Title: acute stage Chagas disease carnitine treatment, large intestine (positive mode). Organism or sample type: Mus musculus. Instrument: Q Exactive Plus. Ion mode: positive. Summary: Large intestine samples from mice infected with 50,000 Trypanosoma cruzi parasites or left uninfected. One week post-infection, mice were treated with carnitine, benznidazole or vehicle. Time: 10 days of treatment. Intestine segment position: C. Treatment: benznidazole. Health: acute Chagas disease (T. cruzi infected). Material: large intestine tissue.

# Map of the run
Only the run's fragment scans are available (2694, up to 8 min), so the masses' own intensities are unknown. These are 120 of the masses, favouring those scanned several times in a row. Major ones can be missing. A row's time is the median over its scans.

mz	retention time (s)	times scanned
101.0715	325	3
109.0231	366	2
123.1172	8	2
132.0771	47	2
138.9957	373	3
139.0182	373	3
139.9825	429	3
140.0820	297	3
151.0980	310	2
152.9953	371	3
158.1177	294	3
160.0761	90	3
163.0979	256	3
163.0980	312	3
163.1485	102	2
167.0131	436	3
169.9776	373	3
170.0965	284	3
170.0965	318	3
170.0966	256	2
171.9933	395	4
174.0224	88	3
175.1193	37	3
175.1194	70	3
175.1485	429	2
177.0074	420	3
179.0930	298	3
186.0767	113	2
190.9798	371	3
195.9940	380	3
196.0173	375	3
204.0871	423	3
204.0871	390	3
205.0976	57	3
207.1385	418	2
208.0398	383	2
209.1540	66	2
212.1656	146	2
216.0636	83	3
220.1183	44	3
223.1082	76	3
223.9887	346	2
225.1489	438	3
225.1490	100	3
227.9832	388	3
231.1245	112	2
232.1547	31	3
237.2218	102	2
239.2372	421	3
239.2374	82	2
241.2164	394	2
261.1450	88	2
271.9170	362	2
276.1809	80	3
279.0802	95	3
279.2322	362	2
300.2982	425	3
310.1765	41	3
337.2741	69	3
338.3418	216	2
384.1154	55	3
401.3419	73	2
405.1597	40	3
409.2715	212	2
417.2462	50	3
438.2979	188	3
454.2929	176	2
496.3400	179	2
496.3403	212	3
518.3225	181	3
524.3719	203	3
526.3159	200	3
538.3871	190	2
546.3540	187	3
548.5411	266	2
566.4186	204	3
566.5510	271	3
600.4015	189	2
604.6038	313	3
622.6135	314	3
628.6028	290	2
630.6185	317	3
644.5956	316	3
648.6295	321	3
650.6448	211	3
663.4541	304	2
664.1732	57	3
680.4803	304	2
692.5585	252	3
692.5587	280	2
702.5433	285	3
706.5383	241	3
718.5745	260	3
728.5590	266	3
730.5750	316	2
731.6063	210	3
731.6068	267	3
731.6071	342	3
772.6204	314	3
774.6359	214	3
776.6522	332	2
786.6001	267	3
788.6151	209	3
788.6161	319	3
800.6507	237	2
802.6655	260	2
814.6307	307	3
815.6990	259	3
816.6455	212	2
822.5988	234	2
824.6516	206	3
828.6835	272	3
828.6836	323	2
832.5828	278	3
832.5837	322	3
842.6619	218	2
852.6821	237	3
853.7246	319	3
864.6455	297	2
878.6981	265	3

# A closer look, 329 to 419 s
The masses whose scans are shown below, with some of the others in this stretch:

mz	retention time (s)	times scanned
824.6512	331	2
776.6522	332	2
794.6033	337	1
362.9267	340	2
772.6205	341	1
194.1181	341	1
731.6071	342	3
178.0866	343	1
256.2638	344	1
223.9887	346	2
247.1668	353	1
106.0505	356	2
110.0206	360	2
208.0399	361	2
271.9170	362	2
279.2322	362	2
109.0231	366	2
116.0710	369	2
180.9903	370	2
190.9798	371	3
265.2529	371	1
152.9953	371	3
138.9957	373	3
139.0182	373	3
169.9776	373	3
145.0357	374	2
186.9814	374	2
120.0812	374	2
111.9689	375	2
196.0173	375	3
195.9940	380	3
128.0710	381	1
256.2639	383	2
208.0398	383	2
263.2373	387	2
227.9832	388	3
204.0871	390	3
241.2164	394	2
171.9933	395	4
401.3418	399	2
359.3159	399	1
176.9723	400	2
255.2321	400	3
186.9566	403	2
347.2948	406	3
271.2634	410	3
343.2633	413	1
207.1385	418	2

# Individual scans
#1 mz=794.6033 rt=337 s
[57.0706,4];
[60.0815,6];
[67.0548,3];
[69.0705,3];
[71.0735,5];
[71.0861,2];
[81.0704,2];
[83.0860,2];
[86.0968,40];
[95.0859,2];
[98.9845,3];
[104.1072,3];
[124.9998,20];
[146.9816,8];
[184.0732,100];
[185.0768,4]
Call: Ion formula C44H86NNaO7P+; adduct and structure open. Estimated probability 0.96. Class: Glycerophospholipids. This ion alone may not settle the call.
Peaks: 146.9816 C2H5NaO4P+; 86.0968 C5H12N+; 60.0815 C3H10N+; 57.0706 C4H9+

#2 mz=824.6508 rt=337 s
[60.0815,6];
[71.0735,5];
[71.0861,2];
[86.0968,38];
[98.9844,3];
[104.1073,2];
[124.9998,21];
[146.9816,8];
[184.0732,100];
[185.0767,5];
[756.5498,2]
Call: Likely formula C48H90NO7P ([M+H]+, ion C48H91NO7P+). Estimated probability 0.95. Class: Glycerophospholipids.
Peaks: 184.0732 C5H15NO4P+; 124.9998 C2H6O4P+; 86.0968 C5H12N+; 60.0815 C3H10N+

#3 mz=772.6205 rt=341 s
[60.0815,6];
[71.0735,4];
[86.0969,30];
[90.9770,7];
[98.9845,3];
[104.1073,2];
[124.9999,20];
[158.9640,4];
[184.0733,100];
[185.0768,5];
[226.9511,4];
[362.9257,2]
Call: Level 3: PC O-36:2 | C44H86NO7P | [M+H]+.
Peaks: 184.0733 C5H15NO4P+; 124.9999 C2H6O4P+; 86.0969 C5H12N+; 60.0815 C3H10N+

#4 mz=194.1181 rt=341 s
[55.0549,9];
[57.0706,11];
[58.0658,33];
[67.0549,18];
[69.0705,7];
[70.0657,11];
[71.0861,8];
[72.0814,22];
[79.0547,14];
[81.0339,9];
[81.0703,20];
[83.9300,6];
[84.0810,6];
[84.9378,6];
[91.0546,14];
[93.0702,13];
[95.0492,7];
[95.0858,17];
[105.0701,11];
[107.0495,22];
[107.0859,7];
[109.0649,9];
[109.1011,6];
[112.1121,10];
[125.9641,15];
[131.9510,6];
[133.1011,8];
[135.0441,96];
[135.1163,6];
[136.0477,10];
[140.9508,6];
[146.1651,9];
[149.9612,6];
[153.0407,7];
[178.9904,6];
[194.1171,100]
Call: Ion formula C11H16NO2+; adduct and structure open. Estimated probability 0.93.
Peaks: 194.1171 C11H16NO2+ (precursor); 135.1163 C10H15+ loss of CHNO2; 135.0441 C8H7O2+ loss of C3H9N; 133.1011 C10H13+ loss of CH3NO2; 112.1121 C7H14N+ loss of C4H2O2; 109.1011 C8H13+ loss of C3H3NO2; 109.0649 C7H9O+ loss of C4H7NO; 107.0859 C8H11+ loss of C3H5NO2; 107.0495 C7H7O+ loss of C4H9NO; 105.0701 C8H9+ loss of C3H7NO2; 95.0858 C7H11+ loss of C4H5NO2; 95.0492 C6H7O+ loss of C5H9NO; 93.0702 C7H9+; 91.0546 C7H7+; 84.0810 C5H10N+; 81.0703 C6H9+; 81.0339 C5H5O+; 79.0547 C6H7+; 72.0814 C4H10N+; 71.0861 C5H11+; 70.0657 C4H8N+; 69.0705 C5H9+; 67.0549 C5H7+; 58.0658 C3H8N+; 57.0706 C4H9+; 55.0549 C4H7+

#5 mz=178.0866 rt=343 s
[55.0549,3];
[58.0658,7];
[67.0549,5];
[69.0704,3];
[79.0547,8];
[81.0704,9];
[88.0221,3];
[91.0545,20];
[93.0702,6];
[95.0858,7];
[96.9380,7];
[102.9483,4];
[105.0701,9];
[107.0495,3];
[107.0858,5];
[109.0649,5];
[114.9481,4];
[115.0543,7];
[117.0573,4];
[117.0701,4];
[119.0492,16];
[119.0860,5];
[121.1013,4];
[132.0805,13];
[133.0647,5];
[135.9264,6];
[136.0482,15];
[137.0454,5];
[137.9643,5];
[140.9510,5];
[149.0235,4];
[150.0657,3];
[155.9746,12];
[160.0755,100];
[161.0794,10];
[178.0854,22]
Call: Ion formula C10H12NO2+; adduct and structure open. Estimated probability 0.99.
Peaks: 178.0854 C10H12NO2+ (precursor); 160.0755 C10H10NO+ loss of H2O; 133.0647 C9H9O+ loss of CH3NO; 132.0805 C9H10N+ loss of CH2O2; 119.0860 C9H11+ loss of CHNO2; 119.0492 C8H7O+ loss of C2H5NO; 115.0543 C9H7+ loss of CH5NO2; 109.0649 C7H9O+ loss of C3H3NO; 107.0858 C8H11+ loss of C2HNO2; 105.0701 C8H9+ loss of C2H3NO2; 95.0858 C7H11+ loss of C3HNO2; 93.0702 C7H9+ loss of C3H3NO2; 91.0545 C7H7+ loss of C3H5NO2; 81.0704 C6H9+ loss of C4H3NO2; 79.0547 C6H7+ loss of C4H5NO2; 67.0549 C5H7+; 58.0658 C3H8N+

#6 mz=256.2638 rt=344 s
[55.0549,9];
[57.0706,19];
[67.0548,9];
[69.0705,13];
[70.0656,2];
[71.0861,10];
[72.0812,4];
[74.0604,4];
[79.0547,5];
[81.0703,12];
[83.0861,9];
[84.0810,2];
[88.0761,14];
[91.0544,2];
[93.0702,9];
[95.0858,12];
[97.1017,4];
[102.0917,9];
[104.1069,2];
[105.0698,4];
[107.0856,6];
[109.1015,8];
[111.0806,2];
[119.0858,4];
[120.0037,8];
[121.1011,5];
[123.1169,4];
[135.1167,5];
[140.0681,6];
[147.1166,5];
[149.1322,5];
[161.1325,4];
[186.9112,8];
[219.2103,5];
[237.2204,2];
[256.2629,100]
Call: Ion formula C16H34NO+; adduct and structure open. Estimated probability 1.00.
Peaks: 256.2629 C16H34NO+ (precursor); 135.1167 C10H15+; 123.1169 C9H15+; 121.1011 C9H13+; 111.0806 C7H11O+; 109.1015 C8H13+; 107.0856 C8H11+; 97.1017 C7H13+; 95.0858 C7H11+; 93.0702 C7H9+; 83.0861 C6H11+; 81.0703 C6H9+; 79.0547 C6H7+; 71.0861 C5H11+; 69.0705 C5H9+; 67.0548 C5H7+; 57.0706 C4H9+; 55.0549 C4H7+

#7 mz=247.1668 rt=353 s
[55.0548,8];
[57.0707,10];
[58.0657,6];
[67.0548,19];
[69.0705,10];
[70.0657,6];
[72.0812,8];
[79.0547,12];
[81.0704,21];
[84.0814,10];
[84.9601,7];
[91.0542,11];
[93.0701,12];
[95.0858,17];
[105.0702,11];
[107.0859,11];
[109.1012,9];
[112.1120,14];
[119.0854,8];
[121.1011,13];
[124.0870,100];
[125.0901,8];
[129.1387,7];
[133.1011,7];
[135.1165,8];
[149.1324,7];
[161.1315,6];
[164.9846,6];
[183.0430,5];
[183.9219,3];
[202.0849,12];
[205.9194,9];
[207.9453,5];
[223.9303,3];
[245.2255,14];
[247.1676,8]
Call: Ion formula C12H19N6+; adduct and structure open. Estimated probability 0.90.
Peaks: 247.1676 C12H19N6+ (precursor); 124.0870 C6H10N3+; 112.1120 C7H14N+; 109.1012 C8H13+; 107.0859 C8H11+; 105.0702 C8H9+; 95.0858 C7H11+; 93.0701 C7H9+; 91.0542 C7H7+; 84.0814 C5H10N+; 81.0704 C6H9+; 79.0547 C6H7+; 72.0812 C4H10N+; 70.0657 C4H8N+; 69.0705 C5H9+; 67.0548 C5H7+; 58.0657 C3H8N+; 57.0707 C4H9+; 55.0548 C4H7+

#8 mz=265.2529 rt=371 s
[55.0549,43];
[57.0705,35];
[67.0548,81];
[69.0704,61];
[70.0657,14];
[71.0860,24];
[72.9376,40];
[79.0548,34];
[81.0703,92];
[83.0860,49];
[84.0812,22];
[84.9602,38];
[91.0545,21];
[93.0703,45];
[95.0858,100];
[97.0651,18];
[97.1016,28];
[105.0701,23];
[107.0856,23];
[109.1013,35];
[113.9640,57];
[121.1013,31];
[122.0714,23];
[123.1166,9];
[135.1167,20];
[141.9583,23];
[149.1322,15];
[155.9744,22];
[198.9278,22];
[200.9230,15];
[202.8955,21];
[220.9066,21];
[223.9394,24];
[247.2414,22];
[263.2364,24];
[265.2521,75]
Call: Level 4: C18H33O+.
Peaks: 265.2521 C18H33O+ (precursor); 149.1322 C11H17+; 135.1167 C10H15+; 123.1166 C9H15+; 121.1013 C9H13+; 109.1013 C8H13+; 107.0856 C8H11+; 105.0701 C8H9+; 97.1016 C7H13+; 97.0651 C6H9O+; 95.0858 C7H11+; 93.0703 C7H9+; 91.0545 C7H7+; 83.0860 C6H11+; 81.0703 C6H9+; 79.0548 C6H7+; 71.0860 C5H11+; 69.0704 C5H9+; 67.0548 C5H7+; 57.0705 C4H9+; 55.0549 C4H7+

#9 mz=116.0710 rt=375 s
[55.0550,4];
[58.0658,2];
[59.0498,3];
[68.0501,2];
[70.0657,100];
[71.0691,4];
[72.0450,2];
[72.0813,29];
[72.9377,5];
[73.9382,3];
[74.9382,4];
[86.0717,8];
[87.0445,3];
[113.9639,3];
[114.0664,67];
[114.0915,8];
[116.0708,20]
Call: Likely formula C5H9NO2 ([M+H]+, ion C5H10NO2+). Estimated probability 0.95.
Peaks: 116.0708 C5H10NO2+ (precursor); 72.0813 C4H10N+ loss of CO2; 70.0657 C4H8N+ loss of CH2O2
Possible structures for C5H9NO2 [M+H]+ (probability): 0.48 Proline, O=C(O)C1CCCN1; 0.04 2-imino-3-methylbutanoic acid, CC(C)C(=N)C(=O)O; 0.03 2-(prop-1-enylamino)acetic acid, CC=CNCC(=O)O; 0.45 not listed

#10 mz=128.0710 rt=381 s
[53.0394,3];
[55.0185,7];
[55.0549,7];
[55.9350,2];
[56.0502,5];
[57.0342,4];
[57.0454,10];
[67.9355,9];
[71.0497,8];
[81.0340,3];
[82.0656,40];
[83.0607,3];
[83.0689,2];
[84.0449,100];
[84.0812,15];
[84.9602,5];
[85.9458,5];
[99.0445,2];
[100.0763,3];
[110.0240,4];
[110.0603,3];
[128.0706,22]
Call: Level 3: related to the [M+H-H2O]+ ion of 5-aminopentanoate, NCCCCC(=O)O, with +CO (+27.9949 Da). That gives C6H10NO2+. The formula is firmer than the structure.
Peaks: 128.0706 C6H10NO2+ (precursor); 110.0603 C6H8NO+ loss of H2O; 100.0763 C5H10NO+ loss of CO; 84.0449 C4H6NO+ loss of C2H4O; 82.0656 C5H8N+ loss of CH2O2; 57.0342 C3H5O+ loss of C3H5NO; 56.0502 C3H6N+ loss of C3H4O2; 55.0549 C4H7+ loss of C2H3NO2

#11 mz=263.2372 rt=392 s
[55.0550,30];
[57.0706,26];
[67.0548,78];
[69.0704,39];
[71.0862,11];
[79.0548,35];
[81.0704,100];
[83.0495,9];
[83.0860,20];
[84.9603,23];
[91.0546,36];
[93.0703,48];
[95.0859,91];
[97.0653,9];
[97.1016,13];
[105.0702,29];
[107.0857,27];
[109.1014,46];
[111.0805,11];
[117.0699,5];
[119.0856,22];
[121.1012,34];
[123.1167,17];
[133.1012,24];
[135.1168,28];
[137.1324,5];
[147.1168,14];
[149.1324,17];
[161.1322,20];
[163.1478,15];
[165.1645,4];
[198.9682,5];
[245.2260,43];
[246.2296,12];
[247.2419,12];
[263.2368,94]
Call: Ion formula C18H31O+; adduct and structure open. Estimated probability 1.00. Class: Fatty Acyls.
Peaks: 263.2368 C18H31O+ (precursor); 245.2260 C18H29+ loss of H2O; 165.1645 C12H21+ loss of C6H10O; 163.1478 C12H19+; 161.1322 C12H17+; 149.1324 C11H17+; 147.1168 C11H15+; 137.1324 C10H17+; 135.1168 C10H15+; 133.1012 C10H13+; 123.1167 C9H15+; 121.1012 C9H13+; 119.0856 C9H11+; 117.0699 C9H9+; 111.0805 C7H11O+; 109.1014 C8H13+; 107.0857 C8H11+; 105.0702 C8H9+; 97.1016 C7H13+; 97.0653 C6H9O+; 95.0859 C7H11+; 93.0703 C7H9+; 91.0546 C7H7+; 83.0860 C6H11+; 83.0495 C5H7O+; 81.0704 C6H9+; 79.0548 C6H7+; 71.0862 C5H11+; 69.0704 C5H9+; 67.0548 C5H7+; 57.0706 C4H9+; 55.0550 C4H7+

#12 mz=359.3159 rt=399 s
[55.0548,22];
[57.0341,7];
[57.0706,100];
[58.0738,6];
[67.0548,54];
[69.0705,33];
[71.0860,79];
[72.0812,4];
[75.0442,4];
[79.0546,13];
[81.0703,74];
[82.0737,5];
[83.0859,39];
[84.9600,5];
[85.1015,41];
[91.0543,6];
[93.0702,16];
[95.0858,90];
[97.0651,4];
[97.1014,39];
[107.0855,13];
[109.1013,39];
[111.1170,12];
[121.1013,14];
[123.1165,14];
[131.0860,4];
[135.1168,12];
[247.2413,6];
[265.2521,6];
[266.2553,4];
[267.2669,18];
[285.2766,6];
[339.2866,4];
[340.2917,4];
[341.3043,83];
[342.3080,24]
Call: Likely formula C21H42O4 ([M+H]+, ion C21H43O4+). Estimated probability 0.97. Class: Glycerolipids.
Peaks: 265.2521 C18H33O+; 135.1168 C10H15+; 131.0860 C10H11+; 123.1165 C9H15+; 121.1013 C9H13+; 111.1170 C8H15+; 109.1013 C8H13+; 107.0855 C8H11+; 97.1014 C7H13+; 97.0651 C6H9O+; 95.0858 C7H11+; 93.0702 C7H9+; 91.0543 C7H7+; 85.1015 C6H13+; 83.0859 C6H11+; 81.0703 C6H9+; 79.0546 C6H7+; 71.0860 C5H11+; 69.0705 C5H9+; 67.0548 C5H7+; 57.0706 C4H9+; 57.0341 C3H5O+; 55.0548 C4H7+

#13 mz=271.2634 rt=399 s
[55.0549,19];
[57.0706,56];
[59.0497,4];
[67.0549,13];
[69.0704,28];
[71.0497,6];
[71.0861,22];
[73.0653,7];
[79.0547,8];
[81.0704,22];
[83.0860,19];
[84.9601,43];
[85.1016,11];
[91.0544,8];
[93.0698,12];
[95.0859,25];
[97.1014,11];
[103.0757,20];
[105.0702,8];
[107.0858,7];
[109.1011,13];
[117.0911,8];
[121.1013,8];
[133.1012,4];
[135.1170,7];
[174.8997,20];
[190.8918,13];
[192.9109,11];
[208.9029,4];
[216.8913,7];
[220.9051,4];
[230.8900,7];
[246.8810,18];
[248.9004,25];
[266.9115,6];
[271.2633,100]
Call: Likely formula C17H34O2 ([M+H]+, ion C17H35O2+). Estimated probability 0.98. Class: Fatty Acyls.
Peaks: 271.2633 C17H35O2+ (precursor); 135.1170 C10H15+; 121.1013 C9H13+; 117.0911 C6H13O2+; 109.1011 C8H13+; 107.0858 C8H11+; 103.0757 C5H11O2+; 97.1014 C7H13+; 95.0859 C7H11+; 93.0698 C7H9+; 85.1016 C6H13+; 83.0860 C6H11+; 81.0704 C6H9+; 79.0547 C6H7+; 73.0653 C4H9O+; 71.0861 C5H11+; 71.0497 C4H7O+; 69.0704 C5H9+; 67.0549 C5H7+; 59.0497 C3H7O+; 57.0706 C4H9+; 55.0549 C4H7+

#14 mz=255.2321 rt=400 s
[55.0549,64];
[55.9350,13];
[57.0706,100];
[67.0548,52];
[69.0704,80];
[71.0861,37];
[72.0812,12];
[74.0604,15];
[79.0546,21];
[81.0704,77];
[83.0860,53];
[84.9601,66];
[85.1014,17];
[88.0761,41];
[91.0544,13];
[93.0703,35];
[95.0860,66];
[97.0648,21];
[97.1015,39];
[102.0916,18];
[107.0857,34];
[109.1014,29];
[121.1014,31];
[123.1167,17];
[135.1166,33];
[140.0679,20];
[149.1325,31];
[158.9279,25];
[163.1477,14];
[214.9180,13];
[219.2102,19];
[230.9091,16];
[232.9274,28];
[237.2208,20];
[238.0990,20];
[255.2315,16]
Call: Ion formula C16H31O2+; adduct and structure open. Estimated probability 1.00.
Peaks: 255.2315 C16H31O2+ (precursor); 237.2208 C16H29O+ loss of H2O; 135.1166 C10H15+; 123.1167 C9H15+; 121.1014 C9H13+; 109.1014 C8H13+; 107.0857 C8H11+; 97.1015 C7H13+; 97.0648 C6H9O+; 95.0860 C7H11+; 93.0703 C7H9+; 91.0544 C7H7+; 85.1014 C6H13+; 83.0860 C6H11+; 81.0704 C6H9+; 79.0546 C6H7+; 71.0861 C5H11+; 69.0704 C5H9+; 67.0548 C5H7+; 57.0706 C4H9+; 55.0549 C4H7+

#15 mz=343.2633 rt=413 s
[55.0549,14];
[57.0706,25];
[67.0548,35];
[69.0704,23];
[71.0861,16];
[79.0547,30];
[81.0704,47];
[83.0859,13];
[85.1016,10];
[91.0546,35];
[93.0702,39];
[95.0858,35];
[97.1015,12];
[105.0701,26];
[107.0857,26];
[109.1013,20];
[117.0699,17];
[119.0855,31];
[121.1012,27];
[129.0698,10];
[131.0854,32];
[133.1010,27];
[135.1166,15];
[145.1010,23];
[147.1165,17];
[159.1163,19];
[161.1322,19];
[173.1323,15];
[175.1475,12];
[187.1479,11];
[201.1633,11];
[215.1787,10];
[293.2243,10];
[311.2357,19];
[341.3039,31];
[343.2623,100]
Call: Ion formula C23H35O2+; adduct and structure open. Estimated probability 1.00. Class: Fatty Acyls.
Peaks: 343.2623 C23H35O2+ (precursor); 201.1633 C15H21+; 187.1479 C14H19+; 173.1323 C13H17+; 161.1322 C12H17+; 159.1163 C12H15+; 147.1165 C11H15+; 145.1010 C11H13+; 135.1166 C10H15+; 133.1010 C10H13+; 131.0854 C10H11+; 129.0698 C10H9+; 121.1012 C9H13+; 119.0855 C9H11+; 117.0699 C9H9+; 109.1013 C8H13+; 107.0857 C8H11+; 105.0701 C8H9+; 97.1015 C7H13+; 95.0858 C7H11+; 93.0702 C7H9+; 91.0546 C7H7+; 85.1016 C6H13+; 83.0859 C6H11+; 81.0704 C6H9+; 79.0547 C6H7+; 71.0861 C5H11+; 69.0704 C5H9+; 67.0548 C5H7+; 57.0706 C4H9+; 55.0549 C4H7+

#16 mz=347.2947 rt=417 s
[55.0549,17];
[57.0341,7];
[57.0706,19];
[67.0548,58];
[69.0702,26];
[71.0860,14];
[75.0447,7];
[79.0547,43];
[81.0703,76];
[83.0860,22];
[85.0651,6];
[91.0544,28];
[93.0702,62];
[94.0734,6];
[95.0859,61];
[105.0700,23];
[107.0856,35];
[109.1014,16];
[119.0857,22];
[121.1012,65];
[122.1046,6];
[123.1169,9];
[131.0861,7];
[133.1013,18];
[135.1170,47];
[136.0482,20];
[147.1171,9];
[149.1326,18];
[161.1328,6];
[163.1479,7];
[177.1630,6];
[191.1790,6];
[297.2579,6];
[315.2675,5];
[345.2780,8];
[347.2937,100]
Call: Ion formula C23H39O2+; adduct and structure open. Estimated probability 0.99.
Peaks: 347.2937 C23H39O2+ (precursor); 297.2579 C22H33+; 191.1790 C14H23+; 163.1479 C12H19+; 161.1328 C12H17+; 149.1326 C11H17+; 147.1171 C11H15+; 135.1170 C10H15+; 133.1013 C10H13+; 131.0861 C10H11+; 123.1169 C9H15+; 121.1012 C9H13+; 119.0857 C9H11+; 109.1014 C8H13+; 107.0856 C8H11+; 105.0700 C8H9+; 95.0859 C7H11+; 93.0702 C7H9+; 91.0544 C7H7+; 85.0651 C5H9O+; 83.0860 C6H11+; 81.0703 C6H9+; 79.0547 C6H7+; 75.0447 C3H7O2+; 71.0860 C5H11+; 69.0702 C5H9+; 67.0548 C5H7+; 57.0706 C4H9+; 57.0341 C3H5O+; 55.0549 C4H7+

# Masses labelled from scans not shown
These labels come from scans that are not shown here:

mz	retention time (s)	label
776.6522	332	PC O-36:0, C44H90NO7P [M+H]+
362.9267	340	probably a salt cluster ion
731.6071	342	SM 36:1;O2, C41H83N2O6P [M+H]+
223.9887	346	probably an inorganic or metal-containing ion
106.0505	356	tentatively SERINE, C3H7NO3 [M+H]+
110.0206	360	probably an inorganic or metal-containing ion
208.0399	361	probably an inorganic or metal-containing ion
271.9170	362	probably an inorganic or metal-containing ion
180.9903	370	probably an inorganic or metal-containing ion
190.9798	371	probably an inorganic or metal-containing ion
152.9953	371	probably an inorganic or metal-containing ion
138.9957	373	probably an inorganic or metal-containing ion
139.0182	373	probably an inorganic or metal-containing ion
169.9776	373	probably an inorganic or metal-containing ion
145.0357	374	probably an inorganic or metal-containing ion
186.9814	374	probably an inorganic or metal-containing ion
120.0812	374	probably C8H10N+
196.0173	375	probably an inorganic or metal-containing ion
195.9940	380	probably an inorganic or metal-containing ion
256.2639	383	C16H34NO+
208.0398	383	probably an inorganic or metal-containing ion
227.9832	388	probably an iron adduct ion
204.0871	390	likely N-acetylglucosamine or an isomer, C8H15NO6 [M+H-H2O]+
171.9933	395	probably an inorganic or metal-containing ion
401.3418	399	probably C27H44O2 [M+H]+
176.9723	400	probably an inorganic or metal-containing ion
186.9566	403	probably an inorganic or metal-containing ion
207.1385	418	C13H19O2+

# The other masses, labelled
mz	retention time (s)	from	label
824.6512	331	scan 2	probably C48H90NO7P [M+H]+
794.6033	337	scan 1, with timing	probably [M+Na]+ of the molecule that gives 772.6205 (PC O-36:2)
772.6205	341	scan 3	PC O-36:2, C44H86NO7P [M+H]+
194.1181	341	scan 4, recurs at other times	C11H16NO2+ (perhaps background, or a peak's tail)
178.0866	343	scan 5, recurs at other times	C10H12NO2+ (perhaps background, or a peak's tail)
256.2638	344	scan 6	C16H34NO+
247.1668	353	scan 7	C12H19N6+
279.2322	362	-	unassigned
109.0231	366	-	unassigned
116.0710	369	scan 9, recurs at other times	probably C5H9NO2 [M+H]+ (perhaps background, or a peak's tail)
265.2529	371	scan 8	C18H33O+
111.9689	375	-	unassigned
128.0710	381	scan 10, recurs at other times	C6H10NO2+ (perhaps background, or a peak's tail)
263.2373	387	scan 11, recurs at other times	C18H31O+ (perhaps background, or a peak's tail)
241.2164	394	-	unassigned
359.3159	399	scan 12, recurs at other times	probably C21H42O4 [M+H]+ (perhaps background, or a peak's tail)
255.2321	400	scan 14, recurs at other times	C16H31O2+ (perhaps background, or a peak's tail)
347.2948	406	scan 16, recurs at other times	C23H39O2+ (perhaps background, or a peak's tail)
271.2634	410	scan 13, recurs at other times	probably C17H34O2 [M+H]+ (perhaps background, or a peak's tail)
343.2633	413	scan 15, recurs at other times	C23H35O2+ (perhaps background, or a peak's tail)

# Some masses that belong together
- At 341 s, 2 masses probably come from one molecule, PC O-36:2 (C44H86NO7P): 772.6205 [M+H]+ and 794.6033 [M+Na]+.